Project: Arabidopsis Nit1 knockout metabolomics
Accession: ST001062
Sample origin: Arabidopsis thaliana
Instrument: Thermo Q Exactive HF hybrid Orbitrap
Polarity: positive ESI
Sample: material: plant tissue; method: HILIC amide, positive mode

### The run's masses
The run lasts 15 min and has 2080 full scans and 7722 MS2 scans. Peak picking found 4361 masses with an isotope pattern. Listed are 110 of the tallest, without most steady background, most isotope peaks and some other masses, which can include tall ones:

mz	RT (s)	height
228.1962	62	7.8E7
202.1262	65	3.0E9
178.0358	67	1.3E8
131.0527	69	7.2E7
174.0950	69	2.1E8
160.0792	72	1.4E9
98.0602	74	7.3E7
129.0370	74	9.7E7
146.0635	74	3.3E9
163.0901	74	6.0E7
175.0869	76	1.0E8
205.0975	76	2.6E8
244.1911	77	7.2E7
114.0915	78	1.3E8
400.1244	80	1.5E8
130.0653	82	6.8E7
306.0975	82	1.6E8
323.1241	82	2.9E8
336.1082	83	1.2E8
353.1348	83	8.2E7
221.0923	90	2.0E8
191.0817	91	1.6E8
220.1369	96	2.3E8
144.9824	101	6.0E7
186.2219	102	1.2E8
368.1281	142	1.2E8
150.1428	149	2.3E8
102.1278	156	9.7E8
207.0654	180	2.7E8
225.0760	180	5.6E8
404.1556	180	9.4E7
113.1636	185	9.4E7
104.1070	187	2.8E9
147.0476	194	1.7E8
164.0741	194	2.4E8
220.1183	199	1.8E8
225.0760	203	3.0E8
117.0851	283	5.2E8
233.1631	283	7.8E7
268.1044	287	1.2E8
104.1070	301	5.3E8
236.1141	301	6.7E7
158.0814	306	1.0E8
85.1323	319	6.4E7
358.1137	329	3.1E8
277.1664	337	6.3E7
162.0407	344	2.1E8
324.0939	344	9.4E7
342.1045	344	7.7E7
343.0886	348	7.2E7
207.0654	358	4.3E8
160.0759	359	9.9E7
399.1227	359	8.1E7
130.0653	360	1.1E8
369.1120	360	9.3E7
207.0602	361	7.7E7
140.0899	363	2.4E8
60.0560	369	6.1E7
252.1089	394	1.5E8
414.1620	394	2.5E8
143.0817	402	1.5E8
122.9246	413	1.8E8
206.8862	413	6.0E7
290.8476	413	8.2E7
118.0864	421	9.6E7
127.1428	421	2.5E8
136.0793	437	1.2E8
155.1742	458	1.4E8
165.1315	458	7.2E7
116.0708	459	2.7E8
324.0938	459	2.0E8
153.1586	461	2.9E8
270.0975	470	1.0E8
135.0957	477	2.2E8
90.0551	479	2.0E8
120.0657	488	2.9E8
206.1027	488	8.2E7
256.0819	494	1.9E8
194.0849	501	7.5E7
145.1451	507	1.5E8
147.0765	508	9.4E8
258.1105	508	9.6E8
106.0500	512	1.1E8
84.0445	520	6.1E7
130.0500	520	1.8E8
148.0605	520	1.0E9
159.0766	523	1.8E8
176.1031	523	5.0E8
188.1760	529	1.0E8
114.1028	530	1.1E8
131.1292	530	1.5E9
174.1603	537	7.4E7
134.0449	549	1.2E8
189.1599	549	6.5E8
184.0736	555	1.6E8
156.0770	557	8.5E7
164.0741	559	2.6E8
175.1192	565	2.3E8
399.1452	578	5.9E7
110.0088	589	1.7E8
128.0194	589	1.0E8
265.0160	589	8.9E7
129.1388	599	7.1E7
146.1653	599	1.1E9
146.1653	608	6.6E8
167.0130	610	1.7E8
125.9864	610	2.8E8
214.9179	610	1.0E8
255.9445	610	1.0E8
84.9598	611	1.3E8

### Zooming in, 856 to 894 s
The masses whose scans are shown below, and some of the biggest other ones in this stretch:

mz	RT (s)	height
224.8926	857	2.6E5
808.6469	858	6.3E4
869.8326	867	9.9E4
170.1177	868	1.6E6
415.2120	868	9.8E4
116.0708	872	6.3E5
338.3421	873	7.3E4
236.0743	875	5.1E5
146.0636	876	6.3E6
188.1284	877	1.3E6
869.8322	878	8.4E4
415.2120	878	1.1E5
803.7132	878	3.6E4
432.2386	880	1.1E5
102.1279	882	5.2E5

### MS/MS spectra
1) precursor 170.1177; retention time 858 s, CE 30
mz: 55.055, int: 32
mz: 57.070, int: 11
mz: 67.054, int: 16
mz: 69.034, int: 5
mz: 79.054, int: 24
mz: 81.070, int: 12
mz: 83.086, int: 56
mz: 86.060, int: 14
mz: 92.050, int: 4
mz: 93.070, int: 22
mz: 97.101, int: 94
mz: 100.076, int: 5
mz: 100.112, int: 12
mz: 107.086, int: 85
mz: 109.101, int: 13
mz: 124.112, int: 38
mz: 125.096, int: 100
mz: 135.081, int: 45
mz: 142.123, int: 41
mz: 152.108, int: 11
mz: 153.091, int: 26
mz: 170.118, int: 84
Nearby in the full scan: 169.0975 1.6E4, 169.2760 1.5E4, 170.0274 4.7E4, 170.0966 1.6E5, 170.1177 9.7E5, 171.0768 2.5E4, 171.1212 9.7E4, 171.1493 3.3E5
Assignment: Ion formula C9H16NO2+; adduct and structure open. Confidence 1.00.
Peaks:
  55.055 C4H7+
  57.070 C4H9+
  67.054 C5H7+
  69.034 C4H5O+
  79.054 C6H7+ (loss of C3H9NO2)
  81.070 C6H9+ (loss of C3H7NO2)
  83.086 C6H11+ (loss of C3H5NO2)
  86.060 C4H8NO+ (loss of C5H8O)
  92.050 C6H6N+
  93.070 C7H9+ (loss of C2H7NO2)
  97.101 C7H13+ (loss of C2H3NO2)
  100.076 C5H10NO+ (loss of C4H6O)
  100.112 C6H14N+ (loss of C3H2O2)
  107.086 C8H11+ (loss of CH5NO2)
  109.101 C8H13+ (loss of CH3NO2)
  124.112 C8H14N+ (loss of CH2O2)
  125.096 C8H13O+ (loss of CH3NO)
  135.081 C9H11O+ (loss of H2O + NH3)
  142.123 C8H16NO+ (loss of CO)
  152.108 C9H14NO+ (loss of H2O)
  153.091 C9H13O2+ (loss of NH3)
  170.118 precursor

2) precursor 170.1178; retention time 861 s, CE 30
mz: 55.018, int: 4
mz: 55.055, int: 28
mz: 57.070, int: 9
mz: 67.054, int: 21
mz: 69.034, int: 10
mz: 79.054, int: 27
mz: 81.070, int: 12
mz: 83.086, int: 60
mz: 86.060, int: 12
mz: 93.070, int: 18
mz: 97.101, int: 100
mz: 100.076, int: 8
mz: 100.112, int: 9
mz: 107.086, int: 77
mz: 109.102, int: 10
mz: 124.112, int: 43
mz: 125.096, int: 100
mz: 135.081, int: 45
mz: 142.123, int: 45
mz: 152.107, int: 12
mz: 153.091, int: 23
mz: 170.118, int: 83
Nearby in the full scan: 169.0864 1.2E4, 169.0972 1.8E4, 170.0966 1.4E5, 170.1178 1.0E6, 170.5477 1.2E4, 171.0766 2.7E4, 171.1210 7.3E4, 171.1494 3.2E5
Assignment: Ion formula C9H16NO2+; adduct and structure open. Confidence 1.00.
Peaks:
  55.018 C3H3O+
  55.055 C4H7+
  57.070 C4H9+
  67.054 C5H7+
  69.034 C4H5O+
  79.054 C6H7+ (loss of C3H9NO2)
  81.070 C6H9+ (loss of C3H7NO2)
  83.086 C6H11+ (loss of C3H5NO2)
  86.060 C4H8NO+ (loss of C5H8O)
  93.070 C7H9+ (loss of C2H7NO2)
  97.101 C7H13+ (loss of C2H3NO2)
  100.076 C5H10NO+ (loss of C4H6O)
  100.112 C6H14N+ (loss of C3H2O2)
  107.086 C8H11+ (loss of CH5NO2)
  109.102 C8H13+ (loss of CH3NO2)
  124.112 C8H14N+ (loss of CH2O2)
  125.096 C8H13O+ (loss of CH3NO)
  135.081 C9H11O+ (loss of H2O + NH3)
  142.123 C8H16NO+ (loss of CO)
  152.107 C9H14NO+ (loss of H2O)
  153.091 C9H13O2+ (loss of NH3)
  170.118 precursor

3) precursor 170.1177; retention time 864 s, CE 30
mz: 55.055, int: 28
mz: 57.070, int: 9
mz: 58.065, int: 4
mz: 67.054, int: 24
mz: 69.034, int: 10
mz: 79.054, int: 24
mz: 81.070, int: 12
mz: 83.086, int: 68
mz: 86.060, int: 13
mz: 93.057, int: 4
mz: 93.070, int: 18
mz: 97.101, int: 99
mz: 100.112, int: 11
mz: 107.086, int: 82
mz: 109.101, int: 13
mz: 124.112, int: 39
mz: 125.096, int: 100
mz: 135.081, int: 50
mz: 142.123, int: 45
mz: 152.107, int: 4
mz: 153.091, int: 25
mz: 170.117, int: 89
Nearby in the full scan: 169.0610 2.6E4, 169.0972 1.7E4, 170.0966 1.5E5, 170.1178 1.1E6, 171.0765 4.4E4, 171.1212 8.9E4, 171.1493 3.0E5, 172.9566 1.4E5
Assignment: Ion formula C9H16NO2+; adduct and structure open. Confidence 1.00.
Peaks:
  55.055 C4H7+
  57.070 C4H9+
  67.054 C5H7+
  69.034 C4H5O+
  79.054 C6H7+ (loss of C3H9NO2)
  81.070 C6H9+ (loss of C3H7NO2)
  83.086 C6H11+ (loss of C3H5NO2)
  86.060 C4H8NO+ (loss of C5H8O)
  93.070 C7H9+ (loss of C2H7NO2)
  97.101 C7H13+ (loss of C2H3NO2)
  100.112 C6H14N+ (loss of C3H2O2)
  107.086 C8H11+ (loss of CH5NO2)
  109.101 C8H13+ (loss of CH3NO2)
  124.112 C8H14N+ (loss of CH2O2)
  125.096 C8H13O+ (loss of CH3NO)
  135.081 C9H11O+ (loss of H2O + NH3)
  142.123 C8H16NO+ (loss of CO)
  152.107 C9H14NO+ (loss of H2O)
  153.091 C9H13O2+ (loss of NH3)
  170.117 precursor

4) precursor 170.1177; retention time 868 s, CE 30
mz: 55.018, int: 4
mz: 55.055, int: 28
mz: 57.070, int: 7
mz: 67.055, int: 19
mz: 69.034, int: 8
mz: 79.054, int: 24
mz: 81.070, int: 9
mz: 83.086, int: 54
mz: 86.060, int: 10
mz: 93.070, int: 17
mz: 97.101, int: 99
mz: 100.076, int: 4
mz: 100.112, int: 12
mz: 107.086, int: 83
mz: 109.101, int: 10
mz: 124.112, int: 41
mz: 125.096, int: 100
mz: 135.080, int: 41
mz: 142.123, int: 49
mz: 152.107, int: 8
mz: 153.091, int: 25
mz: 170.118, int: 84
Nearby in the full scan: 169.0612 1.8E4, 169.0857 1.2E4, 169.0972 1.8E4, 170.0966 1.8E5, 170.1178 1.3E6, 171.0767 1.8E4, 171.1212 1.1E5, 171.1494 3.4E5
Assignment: Ion formula C9H16NO2+; adduct and structure open. Confidence 1.00.
Peaks:
  55.055 C4H7+
  57.070 C4H9+
  67.055 C5H7+
  69.034 C4H5O+
  79.054 C6H7+ (loss of C3H9NO2)
  81.070 C6H9+ (loss of C3H7NO2)
  83.086 C6H11+ (loss of C3H5NO2)
  86.060 C4H8NO+ (loss of C5H8O)
  93.070 C7H9+ (loss of C2H7NO2)
  97.101 C7H13+ (loss of C2H3NO2)
  100.112 C6H14N+ (loss of C3H2O2)
  107.086 C8H11+ (loss of CH5NO2)
  109.101 C8H13+ (loss of CH3NO2)
  124.112 C8H14N+ (loss of CH2O2)
  125.096 C8H13O+ (loss of CH3NO)
  135.080 C9H11O+ (loss of H2O + NH3)
  142.123 C8H16NO+ (loss of CO)
  152.107 C9H14NO+ (loss of H2O)
  153.091 C9H13O2+ (loss of NH3)
  170.118 precursor

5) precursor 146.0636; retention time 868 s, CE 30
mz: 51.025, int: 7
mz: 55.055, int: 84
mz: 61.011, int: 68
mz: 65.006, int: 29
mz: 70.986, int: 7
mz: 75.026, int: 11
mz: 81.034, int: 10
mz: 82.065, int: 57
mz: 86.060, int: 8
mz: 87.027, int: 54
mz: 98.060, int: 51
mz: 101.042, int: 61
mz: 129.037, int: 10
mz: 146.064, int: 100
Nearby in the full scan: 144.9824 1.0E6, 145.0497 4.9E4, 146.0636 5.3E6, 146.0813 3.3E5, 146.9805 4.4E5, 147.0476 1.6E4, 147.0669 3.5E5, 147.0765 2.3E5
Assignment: Ion formula C6H12NOS+; adduct and structure open. Confidence 1.00.
Peaks:
  55.055 C4H7+ (loss of C2H5NOS)
  61.011 C2H5S+ (loss of C4H7NO)
  65.006 CH5OS+ (loss of C5H7N)
  75.026 C3H7S+ (loss of C3H5NO)
  81.034 C5H5O+
  82.065 C5H8N+ (loss of CH4OS)
  86.060 C4H8NO+ (loss of C2H4S)
  87.027 C4H7S+ (loss of C2H5NO)
  98.060 C5H8NO+ (loss of CH4S)
  101.042 C5H9S+ (loss of CH3NO)
  129.037 C6H9OS+ (loss of NH3)
  146.064 precursor

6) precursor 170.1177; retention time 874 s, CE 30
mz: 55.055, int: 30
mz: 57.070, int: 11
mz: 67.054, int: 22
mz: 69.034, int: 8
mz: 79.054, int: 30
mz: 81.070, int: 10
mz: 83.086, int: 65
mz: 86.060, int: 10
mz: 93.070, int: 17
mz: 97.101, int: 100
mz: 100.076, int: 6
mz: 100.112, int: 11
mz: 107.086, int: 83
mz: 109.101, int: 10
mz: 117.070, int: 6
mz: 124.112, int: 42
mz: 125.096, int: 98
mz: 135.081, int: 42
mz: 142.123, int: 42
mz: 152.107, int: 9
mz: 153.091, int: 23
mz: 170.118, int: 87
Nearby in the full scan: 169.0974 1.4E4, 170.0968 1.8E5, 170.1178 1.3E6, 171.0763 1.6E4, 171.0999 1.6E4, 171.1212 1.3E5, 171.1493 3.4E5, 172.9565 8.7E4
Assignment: Ion formula C9H16NO2+; adduct and structure open. Confidence 1.00.
Peaks:
  55.055 C4H7+
  57.070 C4H9+
  67.054 C5H7+
  69.034 C4H5O+
  79.054 C6H7+ (loss of C3H9NO2)
  81.070 C6H9+ (loss of C3H7NO2)
  83.086 C6H11+ (loss of C3H5NO2)
  86.060 C4H8NO+ (loss of C5H8O)
  93.070 C7H9+ (loss of C2H7NO2)
  97.101 C7H13+ (loss of C2H3NO2)
  100.076 C5H10NO+ (loss of C4H6O)
  100.112 C6H14N+ (loss of C3H2O2)
  107.086 C8H11+ (loss of CH5NO2)
  109.101 C8H13+ (loss of CH3NO2)
  117.070 C9H9+ (loss of 2 H2O + NH3)
  124.112 C8H14N+ (loss of CH2O2)
  125.096 C8H13O+ (loss of CH3NO)
  135.081 C9H11O+ (loss of H2O + NH3)
  142.123 C8H16NO+ (loss of CO)
  152.107 C9H14NO+ (loss of H2O)
  153.091 C9H13O2+ (loss of NH3)
  170.118 precursor

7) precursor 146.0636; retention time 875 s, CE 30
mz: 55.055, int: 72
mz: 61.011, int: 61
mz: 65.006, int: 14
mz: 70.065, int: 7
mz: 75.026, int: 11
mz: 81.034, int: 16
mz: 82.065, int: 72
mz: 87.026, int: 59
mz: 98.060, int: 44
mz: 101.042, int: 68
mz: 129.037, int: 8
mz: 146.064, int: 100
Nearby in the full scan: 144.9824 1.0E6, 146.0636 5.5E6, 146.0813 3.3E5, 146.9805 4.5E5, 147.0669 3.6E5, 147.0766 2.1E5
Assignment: Ion formula C6H12NOS+; adduct and structure open. Confidence 1.00.
Peaks:
  55.055 C4H7+ (loss of C2H5NOS)
  61.011 C2H5S+ (loss of C4H7NO)
  65.006 CH5OS+ (loss of C5H7N)
  70.065 C4H8N+ (loss of C2H4OS)
  75.026 C3H7S+ (loss of C3H5NO)
  81.034 C5H5O+
  82.065 C5H8N+ (loss of CH4OS)
  87.026 C4H7S+ (loss of C2H5NO)
  98.060 C5H8NO+ (loss of CH4S)
  101.042 C5H9S+ (loss of CH3NO)
  129.037 C6H9OS+ (loss of NH3)
  146.064 precursor

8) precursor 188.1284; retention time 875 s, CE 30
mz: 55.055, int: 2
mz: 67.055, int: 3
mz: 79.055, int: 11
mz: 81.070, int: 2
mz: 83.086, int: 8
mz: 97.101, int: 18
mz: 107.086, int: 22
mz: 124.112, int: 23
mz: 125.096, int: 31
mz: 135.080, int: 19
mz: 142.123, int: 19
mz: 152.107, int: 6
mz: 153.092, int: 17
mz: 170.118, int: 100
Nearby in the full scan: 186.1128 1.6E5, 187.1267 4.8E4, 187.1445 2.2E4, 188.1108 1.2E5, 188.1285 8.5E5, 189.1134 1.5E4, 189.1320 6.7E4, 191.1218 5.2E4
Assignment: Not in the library, but it fragments like Azelaic acid (O=C(O)CCCCCCCC(=O)O) offset by -0.9840 = +HN -O. That gives C9H17NO3 ([M+H]+). The scaffold is a hypothesis.
Peaks:
  55.055 C4H7+
  67.055 C5H7+
  79.055 C6H7+
  81.070 C6H9+
  83.086 C6H11+
  97.101 C7H13+ (loss of C2H5NO3)
  107.086 C8H11+
  124.112 C8H14N+ (loss of CH2O2 + H2O)
  125.096 C8H13O+ (loss of CH5NO2)
  135.080 C9H11O+ (loss of 2 H2O + NH3)
  142.123 C8H16NO+ (loss of CH2O2)
  152.107 C9H14NO+ (loss of 2 H2O)
  153.092 C9H13O2+ (loss of H2O + NH3)
  170.118 C9H16NO2+ (loss of H2O)

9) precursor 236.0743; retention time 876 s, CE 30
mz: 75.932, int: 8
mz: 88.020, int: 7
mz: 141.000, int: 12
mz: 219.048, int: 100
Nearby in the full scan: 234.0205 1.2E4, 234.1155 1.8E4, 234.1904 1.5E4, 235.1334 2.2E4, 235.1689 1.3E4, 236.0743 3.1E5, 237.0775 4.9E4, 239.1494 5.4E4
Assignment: Ion formula C12H14NO2S+; adduct and structure open. Confidence 1.00.
Peaks:
  141.000 C6H5O2S+ (loss of C6H9N)
  219.048 C12H11O2S+ (loss of NH3)

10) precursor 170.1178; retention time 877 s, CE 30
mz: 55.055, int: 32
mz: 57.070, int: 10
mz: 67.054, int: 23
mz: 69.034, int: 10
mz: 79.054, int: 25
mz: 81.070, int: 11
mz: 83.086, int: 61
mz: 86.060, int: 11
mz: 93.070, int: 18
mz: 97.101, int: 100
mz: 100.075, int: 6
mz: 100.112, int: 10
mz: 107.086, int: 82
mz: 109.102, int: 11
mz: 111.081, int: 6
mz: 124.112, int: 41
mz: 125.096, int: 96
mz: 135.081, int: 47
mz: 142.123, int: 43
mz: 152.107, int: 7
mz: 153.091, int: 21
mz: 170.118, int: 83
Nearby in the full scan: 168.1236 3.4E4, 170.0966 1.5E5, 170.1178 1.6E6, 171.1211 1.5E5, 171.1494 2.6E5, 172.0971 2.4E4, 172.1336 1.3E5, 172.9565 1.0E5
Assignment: Ion formula C9H16NO2+; adduct and structure open. Confidence 1.00.
Peaks:
  55.055 C4H7+
  57.070 C4H9+
  67.054 C5H7+
  69.034 C4H5O+
  79.054 C6H7+ (loss of C3H9NO2)
  81.070 C6H9+ (loss of C3H7NO2)
  83.086 C6H11+ (loss of C3H5NO2)
  86.060 C4H8NO+ (loss of C5H8O)
  93.070 C7H9+ (loss of C2H7NO2)
  97.101 C7H13+ (loss of C2H3NO2)
  100.075 C5H10NO+ (loss of C4H6O)
  100.112 C6H14N+ (loss of C3H2O2)
  107.086 C8H11+ (loss of CH5NO2)
  109.102 C8H13+ (loss of CH3NO2)
  111.081 C7H11O+ (loss of C2H5NO)
  124.112 C8H14N+ (loss of CH2O2)
  125.096 C8H13O+ (loss of CH3NO)
  135.081 C9H11O+ (loss of H2O + NH3)
  142.123 C8H16NO+ (loss of CO)
  152.107 C9H14NO+ (loss of H2O)
  153.091 C9H13O2+ (loss of NH3)
  170.118 precursor

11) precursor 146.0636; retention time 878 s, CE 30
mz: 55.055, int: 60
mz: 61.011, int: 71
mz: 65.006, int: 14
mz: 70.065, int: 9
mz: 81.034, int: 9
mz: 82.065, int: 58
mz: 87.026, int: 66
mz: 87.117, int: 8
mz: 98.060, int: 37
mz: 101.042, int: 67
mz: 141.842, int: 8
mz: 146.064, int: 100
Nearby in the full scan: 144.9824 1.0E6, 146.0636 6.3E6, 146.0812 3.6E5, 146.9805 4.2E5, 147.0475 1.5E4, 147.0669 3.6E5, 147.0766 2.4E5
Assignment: Ion formula C6H12NOS+; adduct and structure open. Confidence 1.00.
Peaks:
  55.055 C4H7+ (loss of C2H5NOS)
  61.011 C2H5S+ (loss of C4H7NO)
  65.006 CH5OS+ (loss of C5H7N)
  70.065 C4H8N+ (loss of C2H4OS)
  81.034 C5H5O+
  82.065 C5H8N+ (loss of CH4OS)
  87.026 C4H7S+ (loss of C2H5NO)
  98.060 C5H8NO+ (loss of CH4S)
  101.042 C5H9S+ (loss of CH3NO)
  146.064 precursor

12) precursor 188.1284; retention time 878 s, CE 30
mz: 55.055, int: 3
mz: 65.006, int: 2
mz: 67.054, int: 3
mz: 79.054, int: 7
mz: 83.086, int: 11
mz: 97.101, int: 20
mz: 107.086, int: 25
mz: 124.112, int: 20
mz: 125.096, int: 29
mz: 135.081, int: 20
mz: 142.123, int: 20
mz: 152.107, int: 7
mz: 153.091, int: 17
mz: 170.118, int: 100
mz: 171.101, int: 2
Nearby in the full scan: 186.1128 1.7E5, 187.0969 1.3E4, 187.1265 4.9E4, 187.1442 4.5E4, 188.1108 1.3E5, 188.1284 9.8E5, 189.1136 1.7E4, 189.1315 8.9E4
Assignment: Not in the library, but it fragments like Azelaic acid (O=C(O)CCCCCCCC(=O)O) offset by -0.9840 = +HN -O. That gives C9H17NO3 ([M+H]+). The link is tentative.
Peaks:
  55.055 C4H7+
  67.054 C5H7+
  79.054 C6H7+
  83.086 C6H11+
  97.101 C7H13+ (loss of C2H5NO3)
  107.086 C8H11+
  124.112 C8H14N+ (loss of CH2O2 + H2O)
  125.096 C8H13O+ (loss of CH5NO2)
  135.081 C9H11O+ (loss of 2 H2O + NH3)
  142.123 C8H16NO+ (loss of CH2O2)
  152.107 C9H14NO+ (loss of 2 H2O)
  153.091 C9H13O2+ (loss of H2O + NH3)
  170.118 C9H16NO2+ (loss of H2O)
  171.101 C9H15O3+ (loss of NH3)

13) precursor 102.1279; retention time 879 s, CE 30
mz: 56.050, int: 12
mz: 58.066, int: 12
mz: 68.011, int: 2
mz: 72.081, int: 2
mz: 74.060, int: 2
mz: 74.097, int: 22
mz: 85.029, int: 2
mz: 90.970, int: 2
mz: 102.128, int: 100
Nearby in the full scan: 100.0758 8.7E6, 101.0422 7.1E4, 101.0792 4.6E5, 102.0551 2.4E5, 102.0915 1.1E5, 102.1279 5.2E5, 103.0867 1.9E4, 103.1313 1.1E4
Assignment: Ion C6H16N+, likely [M+H]+ of C6H15N; structure open. Confidence 0.90.
Candidates for C6H15N [M+H]+, with the chance of each:
  Triethylamine, CCN(CC)CC: 0.44
  other: 0.56
Peaks:
  58.066 C3H8N+ (loss of C3H8)
  72.081 C4H10N+ (loss of C2H6)
  74.097 C4H12N+ (loss of C2H4)
  102.128 precursor

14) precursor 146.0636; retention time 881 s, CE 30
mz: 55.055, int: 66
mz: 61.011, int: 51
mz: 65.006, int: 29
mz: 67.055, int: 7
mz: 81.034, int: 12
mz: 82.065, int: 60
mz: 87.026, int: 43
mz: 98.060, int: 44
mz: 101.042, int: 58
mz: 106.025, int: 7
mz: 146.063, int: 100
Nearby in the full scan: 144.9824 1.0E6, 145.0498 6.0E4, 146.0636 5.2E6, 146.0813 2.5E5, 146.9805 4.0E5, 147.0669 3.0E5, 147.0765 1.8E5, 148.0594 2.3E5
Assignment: Ion formula C6H12NOS+; adduct and structure open. Confidence 1.00. Class: Sulfoxides.
Peaks:
  55.055 C4H7+ (loss of C2H5NOS)
  61.011 C2H5S+ (loss of C4H7NO)
  65.006 CH5OS+ (loss of C5H7N)
  67.055 C5H7+ (loss of CH5NOS)
  81.034 C5H5O+
  82.065 C5H8N+ (loss of CH4OS)
  87.026 C4H7S+ (loss of C2H5NO)
  98.060 C5H8NO+ (loss of CH4S)
  101.042 C5H9S+ (loss of CH3NO)
  146.063 precursor

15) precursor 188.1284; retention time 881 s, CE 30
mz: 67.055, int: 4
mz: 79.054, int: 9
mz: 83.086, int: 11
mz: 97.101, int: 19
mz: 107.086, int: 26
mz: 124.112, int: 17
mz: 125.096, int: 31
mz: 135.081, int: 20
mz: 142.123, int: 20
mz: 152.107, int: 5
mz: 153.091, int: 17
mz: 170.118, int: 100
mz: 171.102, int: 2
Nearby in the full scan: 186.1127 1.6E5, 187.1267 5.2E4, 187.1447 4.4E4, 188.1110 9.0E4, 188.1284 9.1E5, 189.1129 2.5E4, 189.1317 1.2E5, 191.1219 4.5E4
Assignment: Ion C9H18NO3+, likely [M+H]+ of C9H17NO3; structure open. Confidence 0.98. Class: Fatty Acyls.
Candidates for C9H17NO3 [M+H]+, with the chance of each:
  9-amino-9-oxononanoic acid, NC(=O)CCCCCCCC(=O)O: 0.33
  8-amino-7-oxononanoic acid, CC(N)C(=O)CCCCCC(=O)O: 0.07
  8-amino-2-methyl-8-oxooctanoic acid, CC(CCCCCC(N)=O)C(=O)O: 0.05
  other: 0.55
Peaks:
  67.055 C5H7+
  79.054 C6H7+
  83.086 C6H11+
  97.101 C7H13+ (loss of C2H5NO3)
  107.086 C8H11+
  124.112 C8H14N+ (loss of CH2O2 + H2O)
  125.096 C8H13O+ (loss of CH5NO2)
  135.081 C9H11O+ (loss of 2 H2O + NH3)
  142.123 C8H16NO+ (loss of CH2O2)
  152.107 C9H14NO+ (loss of 2 H2O)
  153.091 C9H13O2+ (loss of H2O + NH3)
  170.118 C9H16NO2+ (loss of H2O)

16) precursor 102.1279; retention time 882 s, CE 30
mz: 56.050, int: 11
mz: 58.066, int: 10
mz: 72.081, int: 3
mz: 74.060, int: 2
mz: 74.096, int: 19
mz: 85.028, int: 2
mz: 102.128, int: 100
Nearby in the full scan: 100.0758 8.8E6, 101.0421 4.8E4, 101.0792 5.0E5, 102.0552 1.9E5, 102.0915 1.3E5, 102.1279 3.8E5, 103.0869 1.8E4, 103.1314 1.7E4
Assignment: Ion C6H16N+, likely [M+H]+ of C6H15N; structure open. Confidence 0.91.
Candidates for C6H15N [M+H]+, with the chance of each:
  Triethylamine, CCN(CC)CC: 0.45
  other: 0.55
Peaks:
  58.066 C3H8N+ (loss of C3H8)
  72.081 C4H10N+ (loss of C2H6)
  74.096 C4H12N+ (loss of C2H4)
  102.128 precursor

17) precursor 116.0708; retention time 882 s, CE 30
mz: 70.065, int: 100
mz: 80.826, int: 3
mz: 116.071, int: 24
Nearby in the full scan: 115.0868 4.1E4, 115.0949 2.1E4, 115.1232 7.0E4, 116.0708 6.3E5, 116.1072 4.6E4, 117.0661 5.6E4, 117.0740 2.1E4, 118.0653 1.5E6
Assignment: [M+H]+ of C5H9NO2, probably Proline, O=C(O)C1CCCN1. This scan alone may not settle the call. Confidence 0.84.
Candidates for C5H9NO2 [M+H]+, with the chance of each:
  Proline, O=C(O)C1CCCN1: 0.84
  other: 0.16
Peaks:
  70.065 C4H8N+ pyrrolinium (proline/pyrrolidine immonium)
  116.071 precursor

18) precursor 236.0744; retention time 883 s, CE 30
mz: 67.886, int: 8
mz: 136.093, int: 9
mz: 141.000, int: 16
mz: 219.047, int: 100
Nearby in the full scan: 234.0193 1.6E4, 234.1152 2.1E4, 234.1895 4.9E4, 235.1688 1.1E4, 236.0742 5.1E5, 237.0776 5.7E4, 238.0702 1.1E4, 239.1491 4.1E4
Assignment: Ion formula C12H14NO2S+; adduct and structure open. Confidence 0.93.
Peaks:
  141.000 C6H5O2S+ (loss of C6H9N)
  219.047 C12H11O2S+ (loss of NH3)

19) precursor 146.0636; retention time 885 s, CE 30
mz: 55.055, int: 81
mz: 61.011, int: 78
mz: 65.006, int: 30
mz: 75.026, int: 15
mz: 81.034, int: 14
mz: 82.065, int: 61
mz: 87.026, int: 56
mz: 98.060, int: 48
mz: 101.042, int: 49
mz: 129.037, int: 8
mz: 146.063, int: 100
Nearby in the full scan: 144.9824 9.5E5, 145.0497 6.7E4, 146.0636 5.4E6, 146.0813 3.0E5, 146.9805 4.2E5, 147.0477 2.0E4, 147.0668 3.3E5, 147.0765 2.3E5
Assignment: Ion formula C6H12NOS+; adduct and structure open. Confidence 1.00. Class: Sulfoxides.
Peaks:
  55.055 C4H7+ (loss of C2H5NOS)
  61.011 C2H5S+ (loss of C4H7NO)
  65.006 CH5OS+ (loss of C5H7N)
  75.026 C3H7S+ (loss of C3H5NO)
  81.034 C5H5O+
  82.065 C5H8N+ (loss of CH4OS)
  87.026 C4H7S+ (loss of C2H5NO)
  98.060 C5H8NO+ (loss of CH4S)
  101.042 C5H9S+ (loss of CH3NO)
  129.037 C6H9OS+ (loss of NH3)
  146.063 precursor

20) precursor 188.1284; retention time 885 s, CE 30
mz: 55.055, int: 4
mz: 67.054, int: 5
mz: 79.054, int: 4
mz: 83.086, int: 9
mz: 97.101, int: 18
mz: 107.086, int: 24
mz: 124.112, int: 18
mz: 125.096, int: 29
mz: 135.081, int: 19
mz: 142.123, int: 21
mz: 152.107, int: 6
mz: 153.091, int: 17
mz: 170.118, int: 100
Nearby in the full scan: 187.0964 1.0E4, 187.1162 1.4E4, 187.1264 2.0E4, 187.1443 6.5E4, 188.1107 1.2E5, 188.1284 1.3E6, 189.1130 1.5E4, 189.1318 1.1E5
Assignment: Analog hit: Azelaic acid | O=C(O)CCCCCCCC(=O)O | [M+H]+ | delta -0.9840 | +HN -O. So [M+H]+ of C9H17NO3. The formula is firmer than the structure.
Peaks:
  55.055 C4H7+
  67.054 C5H7+
  79.054 C6H7+
  83.086 C6H11+
  97.101 C7H13+ (loss of C2H5NO3)
  107.086 C8H11+
  124.112 C8H14N+ (loss of CH2O2 + H2O)
  125.096 C8H13O+ (loss of CH5NO2)
  135.081 C9H11O+ (loss of 2 H2O + NH3)
  142.123 C8H16NO+ (loss of CH2O2)
  152.107 C9H14NO+ (loss of 2 H2O)
  153.091 C9H13O2+ (loss of H2O + NH3)
  170.118 C9H16NO2+ (loss of H2O)

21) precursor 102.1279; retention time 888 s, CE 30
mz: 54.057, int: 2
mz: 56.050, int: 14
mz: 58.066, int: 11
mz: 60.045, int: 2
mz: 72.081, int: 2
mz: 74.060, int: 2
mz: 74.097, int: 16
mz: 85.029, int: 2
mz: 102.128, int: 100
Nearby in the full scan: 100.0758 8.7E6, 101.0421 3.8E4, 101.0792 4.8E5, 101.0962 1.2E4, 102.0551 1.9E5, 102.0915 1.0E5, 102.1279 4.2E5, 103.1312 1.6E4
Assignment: Ion C6H16N+, likely [M+H]+ of C6H15N; structure open. Confidence 0.89.
Candidates for C6H15N [M+H]+, with the chance of each:
  Triethylamine, CCN(CC)CC: 0.44
  other: 0.56
Peaks:
  58.066 C3H8N+ (loss of C3H8)
  72.081 C4H10N+ (loss of C2H6)
  74.097 C4H12N+ (loss of C2H4)
  102.128 precursor

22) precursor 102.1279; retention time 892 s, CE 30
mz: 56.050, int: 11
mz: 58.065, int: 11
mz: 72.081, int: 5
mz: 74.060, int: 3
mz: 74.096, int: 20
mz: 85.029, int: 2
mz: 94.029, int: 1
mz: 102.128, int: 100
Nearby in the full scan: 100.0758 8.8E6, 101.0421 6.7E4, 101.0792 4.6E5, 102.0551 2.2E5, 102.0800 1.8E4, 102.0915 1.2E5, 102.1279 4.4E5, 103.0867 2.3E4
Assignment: Ion C6H16N+, likely [M+H]+ of C6H15N; structure open. Confidence 0.90. Class: Organonitrogen compounds.
Candidates for C6H15N [M+H]+, with the chance of each:
  Triethylamine, CCN(CC)CC: 0.45
  other: 0.55
Peaks:
  58.065 C3H8N+ (loss of C3H8)
  72.081 C4H10N+ (loss of C2H6)
  74.096 C4H12N+ (loss of C2H4)
  102.128 precursor

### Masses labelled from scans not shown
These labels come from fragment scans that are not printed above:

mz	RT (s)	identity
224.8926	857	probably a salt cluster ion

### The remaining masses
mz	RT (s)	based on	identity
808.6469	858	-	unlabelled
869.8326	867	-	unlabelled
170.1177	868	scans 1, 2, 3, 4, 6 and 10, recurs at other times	C9H16NO2+ (perhaps background, or a peak's tail)
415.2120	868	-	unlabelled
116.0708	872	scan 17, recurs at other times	likely Proline, C5H9NO2 [M+H]+ (perhaps background, or a peak's tail)
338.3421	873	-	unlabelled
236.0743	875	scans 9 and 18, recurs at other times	C12H14NO2S+ (perhaps background, or a peak's tail)
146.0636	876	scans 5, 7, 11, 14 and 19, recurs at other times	C6H12NOS+ (perhaps background, or a peak's tail)
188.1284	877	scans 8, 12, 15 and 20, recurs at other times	probably C9H17NO3 [M+H]+ (perhaps background, or a peak's tail)
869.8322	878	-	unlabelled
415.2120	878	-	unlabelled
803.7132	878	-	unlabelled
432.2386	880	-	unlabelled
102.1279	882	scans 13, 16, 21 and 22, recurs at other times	probably C6H15N [M+H]+ (perhaps background, or a peak's tail)